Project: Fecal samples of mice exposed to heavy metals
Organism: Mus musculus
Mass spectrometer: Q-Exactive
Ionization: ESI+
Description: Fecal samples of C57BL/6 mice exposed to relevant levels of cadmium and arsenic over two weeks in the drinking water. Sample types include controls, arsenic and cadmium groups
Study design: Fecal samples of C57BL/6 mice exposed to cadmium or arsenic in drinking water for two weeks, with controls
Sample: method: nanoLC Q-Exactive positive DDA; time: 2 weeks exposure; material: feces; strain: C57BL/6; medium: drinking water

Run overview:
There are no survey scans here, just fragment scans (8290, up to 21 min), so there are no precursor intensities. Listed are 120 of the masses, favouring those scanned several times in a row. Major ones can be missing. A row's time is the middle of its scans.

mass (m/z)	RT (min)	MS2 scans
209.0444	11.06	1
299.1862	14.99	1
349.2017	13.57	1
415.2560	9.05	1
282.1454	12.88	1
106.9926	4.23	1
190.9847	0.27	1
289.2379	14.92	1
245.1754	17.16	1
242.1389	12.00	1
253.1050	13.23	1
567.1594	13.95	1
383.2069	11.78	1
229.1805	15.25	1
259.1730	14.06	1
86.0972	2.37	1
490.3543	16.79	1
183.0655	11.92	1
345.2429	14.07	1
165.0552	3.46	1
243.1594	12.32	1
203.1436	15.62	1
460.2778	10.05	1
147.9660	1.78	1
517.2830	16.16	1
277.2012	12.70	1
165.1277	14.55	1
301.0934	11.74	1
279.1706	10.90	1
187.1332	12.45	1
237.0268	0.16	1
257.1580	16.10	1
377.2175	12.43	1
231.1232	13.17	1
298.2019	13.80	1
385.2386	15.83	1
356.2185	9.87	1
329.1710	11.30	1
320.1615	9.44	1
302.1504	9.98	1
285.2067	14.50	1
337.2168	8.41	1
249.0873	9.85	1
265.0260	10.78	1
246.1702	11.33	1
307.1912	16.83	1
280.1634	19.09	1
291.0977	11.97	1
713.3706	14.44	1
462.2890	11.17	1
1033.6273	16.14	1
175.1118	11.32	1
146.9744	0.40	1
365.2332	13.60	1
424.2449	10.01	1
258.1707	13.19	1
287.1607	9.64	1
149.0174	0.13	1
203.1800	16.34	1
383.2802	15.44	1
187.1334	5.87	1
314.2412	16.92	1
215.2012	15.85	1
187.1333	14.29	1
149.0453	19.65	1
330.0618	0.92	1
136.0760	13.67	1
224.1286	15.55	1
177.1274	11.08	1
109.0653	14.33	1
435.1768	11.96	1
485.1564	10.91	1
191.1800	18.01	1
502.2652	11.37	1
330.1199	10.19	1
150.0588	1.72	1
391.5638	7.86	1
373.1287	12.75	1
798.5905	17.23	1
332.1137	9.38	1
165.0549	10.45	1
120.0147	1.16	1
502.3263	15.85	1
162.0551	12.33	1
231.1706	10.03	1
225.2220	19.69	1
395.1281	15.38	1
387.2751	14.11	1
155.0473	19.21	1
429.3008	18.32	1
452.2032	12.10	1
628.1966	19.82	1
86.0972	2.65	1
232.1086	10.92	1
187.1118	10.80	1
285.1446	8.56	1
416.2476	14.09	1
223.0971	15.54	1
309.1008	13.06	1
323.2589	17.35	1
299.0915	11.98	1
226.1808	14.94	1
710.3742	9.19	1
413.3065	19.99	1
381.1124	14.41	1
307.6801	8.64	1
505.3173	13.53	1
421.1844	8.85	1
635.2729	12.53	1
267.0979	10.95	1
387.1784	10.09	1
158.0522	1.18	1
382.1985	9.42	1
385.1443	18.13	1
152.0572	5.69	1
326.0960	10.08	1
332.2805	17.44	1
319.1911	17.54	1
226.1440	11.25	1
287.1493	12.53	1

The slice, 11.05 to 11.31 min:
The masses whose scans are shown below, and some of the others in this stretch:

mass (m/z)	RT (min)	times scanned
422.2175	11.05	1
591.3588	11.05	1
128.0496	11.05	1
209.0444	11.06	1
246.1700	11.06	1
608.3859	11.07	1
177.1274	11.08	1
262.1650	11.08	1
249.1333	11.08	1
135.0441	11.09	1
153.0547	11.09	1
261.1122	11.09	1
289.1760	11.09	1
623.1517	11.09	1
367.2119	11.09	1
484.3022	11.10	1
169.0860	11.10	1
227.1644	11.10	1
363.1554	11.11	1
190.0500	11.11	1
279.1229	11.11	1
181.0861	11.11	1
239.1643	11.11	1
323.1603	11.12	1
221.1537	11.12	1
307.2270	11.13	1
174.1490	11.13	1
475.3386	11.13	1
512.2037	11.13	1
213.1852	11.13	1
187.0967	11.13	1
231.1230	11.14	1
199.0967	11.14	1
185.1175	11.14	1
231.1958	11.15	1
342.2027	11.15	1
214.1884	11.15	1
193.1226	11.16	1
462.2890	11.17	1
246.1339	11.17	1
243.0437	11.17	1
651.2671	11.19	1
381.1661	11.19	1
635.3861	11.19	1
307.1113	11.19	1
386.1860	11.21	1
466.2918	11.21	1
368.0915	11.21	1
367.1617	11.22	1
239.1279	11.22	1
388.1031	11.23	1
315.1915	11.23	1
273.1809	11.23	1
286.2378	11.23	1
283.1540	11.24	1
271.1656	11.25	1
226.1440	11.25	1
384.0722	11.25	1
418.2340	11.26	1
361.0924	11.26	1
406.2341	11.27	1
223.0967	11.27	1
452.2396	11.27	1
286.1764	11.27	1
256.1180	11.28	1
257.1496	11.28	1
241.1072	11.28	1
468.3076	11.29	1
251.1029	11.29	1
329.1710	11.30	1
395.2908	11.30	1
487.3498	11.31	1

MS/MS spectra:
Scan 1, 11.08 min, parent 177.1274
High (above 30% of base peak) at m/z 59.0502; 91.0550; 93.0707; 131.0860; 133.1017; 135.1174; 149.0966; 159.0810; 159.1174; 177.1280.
The ion is C12H17O+. Confidence 1.00.
Peaks:
  59.0502 C3H7O+
  91.0550 C7H7+ (loss of C5H10O)
  93.0707 C7H9+ (loss of C5H8O)
  131.0860 C10H11+ (loss of C2H6O)
  133.1017 C10H13+ (loss of C2H4O)
  135.1174 C10H15+ (loss of C2H2O)
  149.0966 C10H13O+ (loss of C2H4)
  159.1174 C12H15+ (loss of H2O)
  177.1280 C12H17O+ (precursor)

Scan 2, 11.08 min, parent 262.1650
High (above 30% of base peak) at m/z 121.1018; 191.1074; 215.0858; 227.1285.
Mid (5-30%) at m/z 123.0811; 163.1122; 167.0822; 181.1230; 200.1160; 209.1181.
C12H24NO5+; most likely C12H20O5 as [M+NH4]+. No structure assigned. Confidence 0.90.
Peaks:
  121.1018 C9H13+
  123.0811 C8H11O+
  163.1122 C11H15O+
  181.1230 C11H17O2+
  191.1074 C12H15O2+
  209.1181 C12H17O3+ (loss of 2 H2O + NH3)
  227.1285 C12H19O4+ (loss of H2O + NH3)

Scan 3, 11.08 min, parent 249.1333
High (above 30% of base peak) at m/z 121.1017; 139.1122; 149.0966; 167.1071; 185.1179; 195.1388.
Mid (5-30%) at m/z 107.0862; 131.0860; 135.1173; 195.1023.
C11H21O6+; most likely C11H20O6 as [M+H]+. No structure assigned. Confidence 0.81.
Peaks:
  107.0862 C8H11+
  121.1017 C9H13+
  131.0860 C10H11+
  135.1173 C10H15+
  139.1122 C9H15O+
  149.0966 C10H13O+
  167.1071 C10H15O2+
  185.1179 C10H17O3+ (loss of CH2O2 + H2O)
  195.1023 C11H15O3+ (loss of 3 H2O)
Chance of each structure for C11H20O6 [M+H]+:
  42% 2,3-dihydroxyundecanedioic acid, O=C(O)CCCCCCCC(O)C(O)C(=O)O
  58% not listed

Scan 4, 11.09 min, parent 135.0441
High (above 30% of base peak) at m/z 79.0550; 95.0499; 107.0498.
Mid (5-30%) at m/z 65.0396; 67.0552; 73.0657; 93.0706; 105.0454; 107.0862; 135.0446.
The ion is C8H7O2+. Confidence 1.00.
Peaks:
  65.0396 C5H5+ (loss of C3H2O2)
  79.0550 C6H7+ (loss of C2O2)
  107.0498 C7H7O+ (loss of CO)
  135.0446 C8H7O2+ (precursor)

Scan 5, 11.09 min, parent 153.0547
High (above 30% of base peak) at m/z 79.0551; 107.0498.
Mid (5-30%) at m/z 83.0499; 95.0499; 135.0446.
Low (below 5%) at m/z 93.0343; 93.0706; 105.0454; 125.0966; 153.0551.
C8H9O3+; most likely C8H8O3 as [M+H]+. No structure assigned. Confidence 0.94.
Peaks:
  79.0551 C6H7+ (loss of C2H2O3)
  83.0499 C5H7O+ (loss of C3H2O2)
  95.0499 C6H7O+ (loss of C2H2O2)
  107.0498 C7H7O+ (loss of CH2O2)
  135.0446 C8H7O2+ (loss of H2O)
  153.0551 C8H9O3+ (precursor)
Chance of each structure for C8H8O3 [M+H]+:
  6% 6,8a-dihydro-4aH-pyrano[3,2-b]pyran-2-one, O=C1C=CC2OCC=CC2O1
  6% CC1OC1C=C1C=CC(=O)O1 (in silico)
  3% 5-[(E)-4-hydroxybut-2-enylidene]furan-2-one, O=C1C=CC(=CC=CCO)O1
  85% not listed

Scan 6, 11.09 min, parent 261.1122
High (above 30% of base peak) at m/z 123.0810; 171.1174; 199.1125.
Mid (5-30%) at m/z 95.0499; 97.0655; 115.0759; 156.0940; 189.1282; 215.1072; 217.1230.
Best ion formula, uncertain: C15H17O4+. Another ion of the same compound would help confirm this. Confidence 0.87.
Peaks:
  95.0499 C6H7O+
  97.0655 C6H9O+
  115.0759 C6H11O2+
  123.0810 C8H11O+
  156.0940 C12H12+•
  171.1174 C13H15+ (loss of C2H2O4)
  189.1282 C13H17O+ (loss of C2O3)
  199.1125 C14H15O+ (loss of CH2O3)
  215.1072 C14H15O2+ (loss of CH2O2)
  217.1230 C14H17O2+ (loss of CO2)

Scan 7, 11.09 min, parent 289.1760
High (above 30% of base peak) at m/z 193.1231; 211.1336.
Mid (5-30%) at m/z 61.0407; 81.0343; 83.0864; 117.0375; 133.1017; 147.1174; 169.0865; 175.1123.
Best ion formula, uncertain: C13H25N2O5+. Another ion of the same compound would help confirm this. Confidence 0.83.
Peaks:
  81.0343 C5H5O+
  83.0864 C6H11+
  133.1017 C10H13+
  147.1174 C11H15+
  169.0865 C9H13O3+
  175.1123 C12H15O+
  193.1231 C12H17O2+
  211.1336 C12H19O3+ (loss of CH6N2O2)

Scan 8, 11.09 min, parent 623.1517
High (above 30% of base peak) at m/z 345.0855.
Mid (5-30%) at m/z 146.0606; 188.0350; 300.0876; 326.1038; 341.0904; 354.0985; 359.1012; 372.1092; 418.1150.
Best ion formula, uncertain: C30H27N2O13+. Confidence 0.68.
Peaks:
  146.0606 C9H8NO+
  188.0350 C10H6NO3+
  300.0876 C16H14NO5+
  326.1038 C18H16NO5+
  341.0904 C15H17O9+
  345.0855 C17H15NO7+•
  354.0985 C19H16NO6+
  372.1092 C19H18NO7+
  418.1150 C20H20NO9+
Chance of each structure for C30H26N2O13 [M+H]+:
  24% Calcein, O=C(O)CN(CC(=O)O)Cc1cc2c(cc1O)Oc1cc(O)c(CN(CC(=O)O)CC(=O)O)cc1C21OC(=O)c2ccccc21
  76% not listed

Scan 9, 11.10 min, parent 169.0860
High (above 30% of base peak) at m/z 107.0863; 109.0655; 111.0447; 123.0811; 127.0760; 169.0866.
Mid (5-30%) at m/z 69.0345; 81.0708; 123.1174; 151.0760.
The ion is C9H13O3+. Confidence 1.00.
Peaks:
  69.0345 C4H5O+
  81.0708 C6H9+ (loss of C3H4O3)
  107.0863 C8H11+ (loss of CH2O3)
  109.0655 C7H9O+ (loss of C2H4O2)
  111.0447 C6H7O2+ (loss of C3H6O)
  123.0811 C8H11O+ (loss of CH2O2)
  127.0760 C7H11O2+ (loss of C2H2O)
  151.0760 C9H11O2+ (loss of H2O)
  169.0866 C9H13O3+ (precursor)

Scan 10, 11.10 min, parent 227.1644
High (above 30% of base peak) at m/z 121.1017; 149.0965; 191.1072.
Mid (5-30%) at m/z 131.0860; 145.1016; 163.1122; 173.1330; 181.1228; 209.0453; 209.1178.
C13H23O3+; most likely C13H22O3 as [M+H]+. No structure assigned. Confidence 0.97.
Peaks:
  121.1017 C9H13+
  131.0860 C10H11+
  145.1016 C11H13+
  149.0965 C10H13O+
  163.1122 C11H15O+
  173.1330 C13H17+ (loss of 3 H2O)
  181.1228 C11H17O2+ (loss of C2H6O)

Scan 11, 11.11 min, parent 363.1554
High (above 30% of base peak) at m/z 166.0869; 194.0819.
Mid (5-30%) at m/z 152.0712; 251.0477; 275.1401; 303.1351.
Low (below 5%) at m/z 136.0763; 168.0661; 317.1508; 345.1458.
Best ion formula, uncertain: C18H23N2O6+. Confidence 0.50.
Peaks:
  152.0712 C8H10NO2+
  166.0869 C9H12NO2+
  194.0819 C10H12NO3+
  275.1401 C15H19N2O3+ (loss of C3H4O3)
  303.1351 C16H19N2O4+ (loss of C2H4O2)
  345.1458 C18H21N2O5+ (loss of H2O)

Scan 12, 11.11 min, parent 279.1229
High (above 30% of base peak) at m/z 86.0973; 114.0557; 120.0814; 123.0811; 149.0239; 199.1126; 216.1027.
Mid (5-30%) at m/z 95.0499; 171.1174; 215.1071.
Losses from the precursor: CH2O2 + H2O to 215.1071. By mass alone: 171.1174 C13H15+, 120.0814 C8H10N+, 114.0557 C5H8NO2+, 95.0499 C6H7O+, 86.0973 C5H12N+. Possible markers: 120.0814 (phenylalanine immonium), 86.0973 (leucine or isoleucine immonium). No confident formula. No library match.

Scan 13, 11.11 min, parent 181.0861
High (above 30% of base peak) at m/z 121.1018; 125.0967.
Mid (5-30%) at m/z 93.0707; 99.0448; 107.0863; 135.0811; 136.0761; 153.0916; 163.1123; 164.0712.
The ion is C10H13O3+. Confidence 1.00.
Peaks:
  93.0707 C7H9+ (loss of C3H4O3)
  99.0448 C5H7O2+ (loss of C5H6O)
  107.0863 C8H11+ (loss of C2H2O3)
  125.0967 C8H13O+ (loss of C2O2)
  135.0811 C9H11O+ (loss of CH2O2)
  153.0916 C9H13O2+ (loss of CO)

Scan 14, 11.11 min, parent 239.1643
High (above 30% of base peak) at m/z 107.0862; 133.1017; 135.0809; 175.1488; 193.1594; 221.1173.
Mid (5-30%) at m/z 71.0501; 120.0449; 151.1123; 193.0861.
The ion is C14H23O3+. Confidence 1.00.
Peaks:
  71.0501 C4H7O+
  107.0862 C8H11+
  133.1017 C10H13+
  135.0809 C9H11O+
  151.1123 C10H15O+ (loss of C4H8O2)
  175.1488 C13H19+ (loss of CH2O2 + H2O)
  193.1594 C13H21O+ (loss of CH2O2)

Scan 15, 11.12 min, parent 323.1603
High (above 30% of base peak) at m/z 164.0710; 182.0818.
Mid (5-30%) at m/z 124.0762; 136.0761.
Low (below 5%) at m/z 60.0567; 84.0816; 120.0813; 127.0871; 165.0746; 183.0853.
Best ion formula, uncertain: C16H23N2O5+. Confidence 0.51.
Peaks:
  124.0762 C7H10NO+
  136.0761 C8H10NO+
  164.0710 C9H10NO2+
  182.0818 C9H12NO3+

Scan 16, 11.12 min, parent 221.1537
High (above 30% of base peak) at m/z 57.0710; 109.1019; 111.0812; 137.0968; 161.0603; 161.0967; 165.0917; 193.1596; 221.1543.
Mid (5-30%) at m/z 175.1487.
Losses from the precursor: CO to 193.1596, CH2O2 to 175.1487, C4H8 to 165.0917. By mass alone: 111.0812 C7H11O+, 109.1019 C8H13+, 57.0710 C4H9+. No confident formula. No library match.

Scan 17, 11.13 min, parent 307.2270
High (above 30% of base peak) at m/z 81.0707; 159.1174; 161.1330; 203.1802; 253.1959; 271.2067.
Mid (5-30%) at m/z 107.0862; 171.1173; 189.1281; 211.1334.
Losses from the precursor: 2 H2O to 271.2067, 3 H2O to 253.1959. By mass alone: 161.1330 C12H17+, 159.1174 C12H15+, 107.0862 C8H11+, 81.0707 C6H9+. No confident formula. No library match.

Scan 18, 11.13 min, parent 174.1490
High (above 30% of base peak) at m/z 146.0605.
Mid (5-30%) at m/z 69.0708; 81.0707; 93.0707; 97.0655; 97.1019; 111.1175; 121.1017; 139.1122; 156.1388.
Best ion formula, uncertain: C9H20NO2+. Much of the strong signal is not assigned to this ion.

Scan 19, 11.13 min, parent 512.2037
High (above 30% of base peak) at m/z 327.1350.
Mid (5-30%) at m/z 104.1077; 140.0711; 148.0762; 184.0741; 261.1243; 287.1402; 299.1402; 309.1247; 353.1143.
Best ion formula, uncertain: C26H30N3O8+. Confidence 0.75.
Peaks:
  104.1077 C5H14NO+
  140.0711 C7H10NO2+
  148.0762 C9H10NO+
  261.1243 C14H17N2O3+
  287.1402 C16H19N2O3+
  299.1402 C17H19N2O3+
  309.1247 C18H17N2O3+
  327.1350 C18H19N2O4+
  353.1143 C19H17N2O5+

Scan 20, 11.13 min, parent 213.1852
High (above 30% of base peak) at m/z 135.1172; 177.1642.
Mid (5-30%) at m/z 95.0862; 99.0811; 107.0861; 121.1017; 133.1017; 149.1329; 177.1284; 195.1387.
C13H25O2+; most likely C13H24O2 as [M+H]+. No structure assigned. Confidence 0.95.
Peaks:
  95.0862 C7H11+
  99.0811 C6H11O+
  107.0861 C8H11+
  133.1017 C10H13+
  135.1172 C10H15+
  149.1329 C11H17+
  177.1642 C13H21+ (loss of 2 H2O)

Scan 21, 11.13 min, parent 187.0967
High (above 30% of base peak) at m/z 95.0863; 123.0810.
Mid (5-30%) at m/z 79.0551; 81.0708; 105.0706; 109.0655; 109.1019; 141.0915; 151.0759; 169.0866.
C9H15O4+; most likely C9H14O4 as [M+H]+. No structure assigned. Confidence 0.87.
Peaks:
  79.0551 C6H7+
  81.0708 C6H9+
  95.0863 C7H11+ (loss of C2H4O4)
  105.0706 C8H9+
  109.0655 C7H9O+ (loss of C2H6O3)
  109.1019 C8H13+ (loss of CH2O4)
  123.0810 C8H11O+ (loss of CH2O2 + H2O)
  141.0915 C8H13O2+ (loss of CH2O2)
  151.0759 C9H11O2+ (loss of 2 H2O)
  169.0866 C9H13O3+ (loss of H2O)

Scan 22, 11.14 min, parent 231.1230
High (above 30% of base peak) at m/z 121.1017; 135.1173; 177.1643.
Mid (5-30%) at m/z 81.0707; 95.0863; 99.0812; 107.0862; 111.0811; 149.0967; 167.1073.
Elutes with scan 3, and the two masses fit one molecule, C11H20O6, as [M+H]+ there and [M+H-H2O]+ here. So this ion is probably C11H19O5+.
Peaks:
  81.0707 C6H9+
  95.0863 C7H11+
  99.0812 C6H11O+
  107.0862 C8H11+
  111.0811 C7H11O+
  121.1017 C9H13+
  135.1173 C10H15+ (loss of CH4O5)
  149.0967 C10H13O+
  167.1073 C10H15O2+ (loss of CH2O2 + H2O)

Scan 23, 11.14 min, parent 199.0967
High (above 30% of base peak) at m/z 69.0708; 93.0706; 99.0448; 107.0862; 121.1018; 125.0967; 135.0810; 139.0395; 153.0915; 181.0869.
C10H15O4+; most likely C10H14O4 as [M+H]+. No structure assigned. Confidence 0.87.
Peaks:
  69.0708 C5H9+
  93.0706 C7H9+
  99.0448 C5H7O2+
  107.0862 C8H11+ (loss of C2H4O4)
  121.1018 C9H13+ (loss of CH2O4)
  125.0967 C8H13O+ (loss of C2H2O3)
  135.0810 C9H11O+ (loss of CH2O2 + H2O)
  139.0395 C7H7O3+ (loss of C3H8O)
  153.0915 C9H13O2+ (loss of CH2O2)
  181.0869 C10H13O3+ (loss of H2O)

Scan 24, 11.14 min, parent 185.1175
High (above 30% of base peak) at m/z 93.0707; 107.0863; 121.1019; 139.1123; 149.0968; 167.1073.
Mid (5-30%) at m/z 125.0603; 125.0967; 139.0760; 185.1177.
Level 4: C10H17O3+.
Peaks:
  93.0707 C7H9+ (loss of C3H8O3)
  107.0863 C8H11+ (loss of C2H6O3)
  121.1019 C9H13+ (loss of CH2O2 + H2O)
  125.0603 C7H9O2+ (loss of C3H8O)
  125.0967 C8H13O+ (loss of C2H4O2)
  139.0760 C8H11O2+ (loss of C2H6O)
  139.1123 C9H15O+ (loss of CH2O2)
  149.0968 C10H13O+ (loss of 2 H2O)
  167.1073 C10H15O2+ (loss of H2O)
  185.1177 C10H17O3+ (precursor)

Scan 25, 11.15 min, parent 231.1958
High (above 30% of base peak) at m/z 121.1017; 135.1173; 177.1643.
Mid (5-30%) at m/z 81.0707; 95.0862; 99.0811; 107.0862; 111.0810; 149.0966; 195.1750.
C13H27O3+; most likely C13H26O3 as [M+H]+. No structure assigned. Confidence 0.96.
Peaks:
  81.0707 C6H9+
  95.0862 C7H11+
  99.0811 C6H11O+
  107.0862 C8H11+
  111.0810 C7H11O+
  121.1017 C9H13+
  135.1173 C10H15+
  177.1643 C13H21+ (loss of 3 H2O)
  195.1750 C13H23O+ (loss of 2 H2O)

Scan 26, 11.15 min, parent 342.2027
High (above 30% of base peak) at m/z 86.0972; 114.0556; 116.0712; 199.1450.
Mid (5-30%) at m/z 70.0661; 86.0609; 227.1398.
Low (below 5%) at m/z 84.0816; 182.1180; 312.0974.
C16H28N3O5+; most likely C16H27N3O5 as [M+H]+. No structure assigned. Confidence 1.00.
Peaks:
  70.0661 C4H8N+
  86.0609 C4H8NO+
  86.0972 C5H12N+
  114.0556 C5H8NO2+
  116.0712 C5H10NO2+
  182.1180 C10H16NO2+
  199.1450 C10H19N2O2+
  227.1398 C11H19N2O3+
Chance of each structure for C16H27N3O5 [M+H]+:
  13% CCC(C)C(NC(=O)C(C)NC(C)=O)C(=O)N1CCCC1C(=O)O (in silico)
  87% not listed

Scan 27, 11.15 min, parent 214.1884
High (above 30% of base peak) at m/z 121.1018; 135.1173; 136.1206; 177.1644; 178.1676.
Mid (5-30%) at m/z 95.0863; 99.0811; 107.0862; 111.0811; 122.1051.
The ion is C13H25O2+. The selected precursor is its M+1 isotope peak.

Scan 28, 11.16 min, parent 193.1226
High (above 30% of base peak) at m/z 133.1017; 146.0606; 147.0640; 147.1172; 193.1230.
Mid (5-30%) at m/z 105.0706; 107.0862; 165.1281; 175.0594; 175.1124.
Tentatively Jasmonic acid, CCC=CCC1C(=O)CCC1CC(=O)O (C12H18O3, [M+H-H2O]+). Confidence 0.61.
Peaks:
  105.0706 C8H9+ (loss of C4H8O2)
  107.0862 C8H11+ (loss of C4H6O2)
  133.1017 C10H13+ (loss of C2H4O2)
  147.1172 C11H15+ (loss of CH2O2)
  165.1281 C11H17O+ (loss of CO)
  175.1124 C12H15O+ (loss of H2O)
  193.1230 C12H17O2+ (precursor)
Chance of each structure:
  61% Jasmonic acid, CCC=CCC1C(=O)CCC1CC(=O)O as [M+H-H2O]+
  3% 3a,4,5,5a,6,7,8,9b-octahydro-3H-benzo[g][1]benzofuran-2-one, O=C1CC2CCC3CCCC=C3C2O1 as [M+H]+
  36% not listed

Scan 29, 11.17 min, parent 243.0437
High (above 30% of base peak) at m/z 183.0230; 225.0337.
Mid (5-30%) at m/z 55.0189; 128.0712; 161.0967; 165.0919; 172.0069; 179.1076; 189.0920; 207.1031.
C9H11N2O4S+ fits the precursor's mass; [M+H]+ of C9H10N2O4S. Structure not assigned.
Peaks:
  55.0189 C3H3O+
  128.0712 C6H10NO2+
  172.0069 C6H6NO3S+ (loss of C3H5NO)
  183.0230 C7H7N2O2S+ (loss of C2H4O2)
  225.0337 C9H9N2O3S+ (loss of H2O)

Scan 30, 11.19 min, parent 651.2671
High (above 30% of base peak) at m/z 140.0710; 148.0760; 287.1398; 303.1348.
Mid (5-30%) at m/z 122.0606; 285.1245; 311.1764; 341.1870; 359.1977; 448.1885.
C33H39N4O10+; most likely C33H38N4O10 as [M+H]+. No structure assigned. Confidence 0.81.
Peaks:
  122.0606 C7H8NO+
  140.0710 C7H10NO2+
  148.0760 C9H10NO+
  285.1245 C16H17N2O3+
  287.1398 C16H19N2O3+
  303.1348 C16H19N2O4+
  311.1764 C19H23N2O2+
  341.1870 C20H25N2O3+
  359.1977 C20H27N2O4+
  448.1885 C25H26N3O5+

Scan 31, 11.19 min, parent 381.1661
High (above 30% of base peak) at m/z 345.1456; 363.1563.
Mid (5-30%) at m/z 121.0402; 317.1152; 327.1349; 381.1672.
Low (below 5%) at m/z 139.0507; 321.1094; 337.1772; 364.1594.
Losses from the precursor: H2O to 363.1563, 2 H2O to 345.1456, 3 H2O to 327.1349. Ranked ion formulas (unconfirmed): C18H25N2O7+ 0.82. If right, neutral C18H24N2O7, [M+H]+. Assuming C18H25N2O7+: assigned product ions: 363.1563 C18H23N2O6+, 345.1456 C18H21N2O5+, 337.1772 C17H25N2O5+, 327.1349 C18H19N2O4+, 321.1094 C15H17N2O6+, 317.1152 C16H17N2O5+, 139.0507 C6H7N2O2+, 121.0402 C6H5N2O+. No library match.

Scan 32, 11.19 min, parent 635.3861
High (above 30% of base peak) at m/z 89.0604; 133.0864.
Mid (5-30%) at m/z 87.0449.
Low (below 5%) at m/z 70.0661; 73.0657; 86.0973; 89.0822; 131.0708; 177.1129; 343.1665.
[M+H]+ of C28H58O15, probably HO-PEG14-OH, OCCOCCOCCOCCOCCOCCOCCOCCOCCOCCOCCOCCOCCOCCO. Confidence 0.83. Likely class: Organooxygen compounds.
Peaks:
  87.0449 C4H7O2+
  89.0604 C4H9O2+
  133.0864 C6H13O3+
Chance of each structure for C28H58O15 [M+H]+:
  83% HO-PEG14-OH, OCCOCCOCCOCCOCCOCCOCCOCCOCCOCCOCCOCCOCCOCCO
  17% not listed

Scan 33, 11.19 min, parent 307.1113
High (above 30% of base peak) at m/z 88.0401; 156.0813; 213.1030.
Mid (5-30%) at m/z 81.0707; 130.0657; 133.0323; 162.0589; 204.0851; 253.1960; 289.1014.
Best ion formula, uncertain: C15H19N2O3S+. Confidence 0.56.
Peaks:
  81.0707 C6H9+
  88.0401 C3H6NO2+
  130.0657 C9H8N+
  133.0323 C5H9O2S+
  156.0813 C11H10N+
  162.0589 C6H12NO2S+
  204.0851 C12H14NS+
  213.1030 C13H13N2O+ (loss of C2H6O2S)
  289.1014 C15H17N2O2S+ (loss of H2O)

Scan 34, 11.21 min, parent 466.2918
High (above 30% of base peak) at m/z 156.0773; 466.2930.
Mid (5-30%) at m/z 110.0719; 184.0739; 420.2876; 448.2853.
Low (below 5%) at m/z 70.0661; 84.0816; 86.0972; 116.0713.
C24H40N3O6+; most likely C24H39N3O6 as [M+H]+. No structure assigned. Confidence 0.75.
Peaks:
  70.0661 C4H8N+
  86.0972 C5H12N+
  110.0719 C5H8N3+
  116.0713 C5H10NO2+
  156.0773 C6H10N3O2+
  420.2876 C23H38N3O4+ (loss of CH2O2)
  448.2853 C24H38N3O5+ (loss of H2O)
  466.2930 C24H40N3O6+ (precursor)

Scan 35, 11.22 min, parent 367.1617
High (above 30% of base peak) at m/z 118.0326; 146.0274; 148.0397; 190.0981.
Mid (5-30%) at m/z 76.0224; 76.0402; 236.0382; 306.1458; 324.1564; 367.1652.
Best ion formula, uncertain: C16H23N4O6+. This scan alone may not settle the call.

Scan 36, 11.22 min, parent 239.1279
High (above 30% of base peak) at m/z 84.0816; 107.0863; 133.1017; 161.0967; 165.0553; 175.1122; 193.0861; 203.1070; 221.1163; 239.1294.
Losses from the precursor: 2 H2O to 203.1070, C2H6O to 193.0861, CH2O2 + H2O to 175.1122, C5H8O4 to 107.0863. By mass alone: 133.1017 C10H13+, 107.0863 C8H11+, 84.0816 C5H10N+. Possible markers: 84.0816 (lysine or pipecolate immonium). No confident formula. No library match.

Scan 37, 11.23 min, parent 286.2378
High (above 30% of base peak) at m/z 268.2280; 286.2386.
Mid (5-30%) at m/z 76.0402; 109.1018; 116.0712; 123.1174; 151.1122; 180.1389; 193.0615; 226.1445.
The ion is C16H32NO3+. Confidence 0.95.
Peaks:
  76.0402 C2H6NO2+
  109.1018 C8H13+
  116.0712 C5H10NO2+
  123.1174 C9H15+
  151.1122 C10H15O+
  268.2280 C16H30NO2+ (loss of H2O)
  286.2386 C16H32NO3+ (precursor)

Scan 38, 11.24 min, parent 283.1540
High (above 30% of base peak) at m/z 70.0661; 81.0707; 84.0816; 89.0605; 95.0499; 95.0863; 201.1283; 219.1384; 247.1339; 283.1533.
Losses from the precursor: 2 H2O to 247.1339, CH2O2 + H2O to 219.1384. By mass alone: 95.0863 C7H11+, 95.0499 C6H7O+, 89.0605 C4H9O2+, 84.0816 C5H10N+, 81.0707 C6H9+, 70.0661 C4H8N+. Possible markers: 89.0605 (polyethylene glycol unit), 84.0816 (lysine or pipecolate immonium), 70.0661 (proline immonium). No confident formula. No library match.

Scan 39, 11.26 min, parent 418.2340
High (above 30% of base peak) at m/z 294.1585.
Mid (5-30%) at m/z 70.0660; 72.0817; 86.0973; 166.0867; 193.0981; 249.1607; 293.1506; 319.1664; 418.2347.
Ranked ion formulas (unconfirmed): C22H32N3O5+ 0.78. If right, neutral C22H31N3O5, [M+H]+. Assuming C22H32N3O5+: fragments: 319.1664 C17H23N2O4+, 293.1506 C15H21N2O4+, 249.1607 C14H21N2O2+, 193.0981 C10H13N2O2+, 166.0867 C9H12NO2+, 86.0973 C5H12N+, 72.0817 C4H10N+, 70.0660 C4H8N+. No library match.

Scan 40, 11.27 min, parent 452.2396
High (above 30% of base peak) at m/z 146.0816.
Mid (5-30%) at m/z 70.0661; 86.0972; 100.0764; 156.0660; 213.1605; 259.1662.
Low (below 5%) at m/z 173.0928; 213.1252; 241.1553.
C22H34N3O7+; most likely C22H33N3O7 as [M+H]+. No structure assigned. Confidence 0.90.
Peaks:
  70.0661 C4H8N+
  86.0972 C5H12N+
  100.0764 C5H10NO+
  146.0816 C6H12NO3+
  156.0660 C7H10NO3+
  213.1605 C11H21N2O2+
  241.1553 C12H21N2O3+
  259.1662 C12H23N2O4+

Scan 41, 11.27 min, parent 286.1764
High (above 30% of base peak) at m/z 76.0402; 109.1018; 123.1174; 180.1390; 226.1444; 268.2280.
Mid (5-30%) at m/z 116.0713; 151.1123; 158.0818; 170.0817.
Best ion formula, uncertain: C13H24N3O4+. Another ion of the same compound would help confirm this. Confidence 0.61.
Peaks:
  76.0402 C2H6NO2+
  109.1018 C8H13+
  116.0713 C5H10NO2+
  123.1174 C9H15+
  151.1123 C10H15O+
  158.0818 C7H12NO3+
  170.0817 C8H12NO3+
  180.1390 C11H18NO+
  226.1444 C12H20NO3+ (loss of CH4N2O)

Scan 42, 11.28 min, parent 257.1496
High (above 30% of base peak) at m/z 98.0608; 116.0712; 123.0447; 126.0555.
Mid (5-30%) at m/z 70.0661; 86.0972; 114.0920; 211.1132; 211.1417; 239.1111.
Ranked ion formulas (unconfirmed): C12H21N2O4+ 0.80. If right, neutral C12H20N2O4, [M+H]+. Assuming C12H21N2O4+: assigned product ions: 126.0555 C6H8NO2+, 123.0447 C7H7O2+, 116.0712 C5H10NO2+, 114.0920 C6H12NO+, 98.0608 C5H8NO+, 86.0972 C5H12N+, 70.0661 C4H8N+. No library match.

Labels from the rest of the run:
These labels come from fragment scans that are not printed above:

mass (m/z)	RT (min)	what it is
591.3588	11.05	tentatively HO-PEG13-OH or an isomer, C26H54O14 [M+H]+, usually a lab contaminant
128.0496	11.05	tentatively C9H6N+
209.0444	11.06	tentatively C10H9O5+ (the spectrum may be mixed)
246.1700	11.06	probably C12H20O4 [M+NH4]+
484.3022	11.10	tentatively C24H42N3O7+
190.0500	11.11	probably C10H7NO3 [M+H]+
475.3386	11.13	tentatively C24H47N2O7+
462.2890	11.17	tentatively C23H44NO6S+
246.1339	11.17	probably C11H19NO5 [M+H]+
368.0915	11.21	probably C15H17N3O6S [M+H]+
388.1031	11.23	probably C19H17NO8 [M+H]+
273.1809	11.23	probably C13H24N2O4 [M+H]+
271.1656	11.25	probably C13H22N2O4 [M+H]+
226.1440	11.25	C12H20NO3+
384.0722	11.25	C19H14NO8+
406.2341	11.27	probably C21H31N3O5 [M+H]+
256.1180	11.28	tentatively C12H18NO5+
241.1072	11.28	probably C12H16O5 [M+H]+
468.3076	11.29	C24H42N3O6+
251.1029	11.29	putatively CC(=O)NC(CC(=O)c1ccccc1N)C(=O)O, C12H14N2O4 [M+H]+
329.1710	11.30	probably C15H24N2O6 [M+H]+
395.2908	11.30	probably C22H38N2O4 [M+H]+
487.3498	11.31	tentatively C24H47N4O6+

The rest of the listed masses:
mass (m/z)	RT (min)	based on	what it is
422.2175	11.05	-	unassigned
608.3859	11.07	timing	probably [M+NH4]+ of the molecule that gives 591.3588 (tentatively HO-PEG13-OH or an isomer), usually a lab contaminant
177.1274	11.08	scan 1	C12H17O+
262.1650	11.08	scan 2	probably C12H20O5 [M+NH4]+
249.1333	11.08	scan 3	probably C11H20O6 [M+H]+
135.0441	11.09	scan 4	C8H7O2+
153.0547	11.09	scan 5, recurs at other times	probably C8H8O3 [M+H]+ (perhaps background, or a peak's tail)
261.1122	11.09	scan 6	tentatively C15H17O4+
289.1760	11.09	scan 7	tentatively C13H25N2O5+
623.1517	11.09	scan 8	tentatively C30H27N2O13+
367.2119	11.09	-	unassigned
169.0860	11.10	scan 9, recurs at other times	C9H13O3+ (perhaps background, or a peak's tail)
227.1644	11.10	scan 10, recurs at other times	probably C13H22O3 [M+H]+ (perhaps background, or a peak's tail)
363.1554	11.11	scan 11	tentatively C18H23N2O6+
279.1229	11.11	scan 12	unassigned
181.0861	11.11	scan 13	C10H13O3+
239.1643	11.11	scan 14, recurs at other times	C14H23O3+ (perhaps background, or a peak's tail)
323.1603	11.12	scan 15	tentatively C16H23N2O5+
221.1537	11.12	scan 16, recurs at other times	unassigned (perhaps background, or a peak's tail)
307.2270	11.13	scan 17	unassigned
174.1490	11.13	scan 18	tentatively C9H20NO2+ (the spectrum may be mixed)
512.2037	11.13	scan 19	tentatively C26H30N3O8+
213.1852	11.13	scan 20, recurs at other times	probably C13H24O2 [M+H]+ (perhaps background, or a peak's tail)
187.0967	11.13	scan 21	probably C9H14O4 [M+H]+
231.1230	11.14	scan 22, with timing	probably [M+H-H2O]+ of the molecule that gives 249.1333 (C11H20O6)
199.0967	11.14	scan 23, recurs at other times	probably C10H14O4 [M+H]+ (perhaps background, or a peak's tail)
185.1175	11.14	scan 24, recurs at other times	C10H17O3+ (perhaps background, or a peak's tail)
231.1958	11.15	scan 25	probably C13H26O3 [M+H]+
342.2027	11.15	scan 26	probably C16H27N3O5 [M+H]+
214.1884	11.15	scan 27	perhaps an isotope peak of C13H25O2+
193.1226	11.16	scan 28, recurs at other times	tentatively Jasmonic acid, C12H18O3 [M+H-H2O]+ (perhaps background, or a peak's tail)
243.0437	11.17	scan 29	probably C9H10N2O4S [M+H]+
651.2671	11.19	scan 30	probably C33H38N4O10 [M+H]+
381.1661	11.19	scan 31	unassigned
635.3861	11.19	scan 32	likely HO-PEG14-OH, C28H58O15 [M+H]+, usually a lab contaminant
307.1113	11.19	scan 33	tentatively C15H19N2O3S+
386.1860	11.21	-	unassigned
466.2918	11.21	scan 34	probably C24H39N3O6 [M+H]+
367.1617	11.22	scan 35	tentatively C16H23N4O6+
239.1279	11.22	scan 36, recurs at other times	unassigned (perhaps background, or a peak's tail)
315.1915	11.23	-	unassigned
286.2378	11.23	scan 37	C16H32NO3+
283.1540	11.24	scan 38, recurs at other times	unassigned (perhaps background, or a peak's tail)
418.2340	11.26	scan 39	unassigned
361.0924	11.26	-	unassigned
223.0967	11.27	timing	probably [M+H-H2O]+ of the molecule that gives 241.1072 (C12H16O5)
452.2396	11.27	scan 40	probably C22H33N3O7 [M+H]+
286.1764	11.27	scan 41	tentatively C13H24N3O4+
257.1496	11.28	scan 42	unassigned

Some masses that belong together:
- At 11.05 min, 2 masses probably come from one molecule, tentatively HO-PEG13-OH or an isomer (C26H54O14), usually a lab contaminant: 591.3588 [M+H]+ and 608.3859 [M+NH4]+.
- At 11.08 min, 2 masses probably come from one molecule, C11H20O6: 249.1333 [M+H]+ and 231.1230 [M+H-H2O]+.
- At 11.28 min, 2 masses probably come from one molecule, C12H16O5: 241.1072 [M+H]+ and 223.0967 [M+H-H2O]+.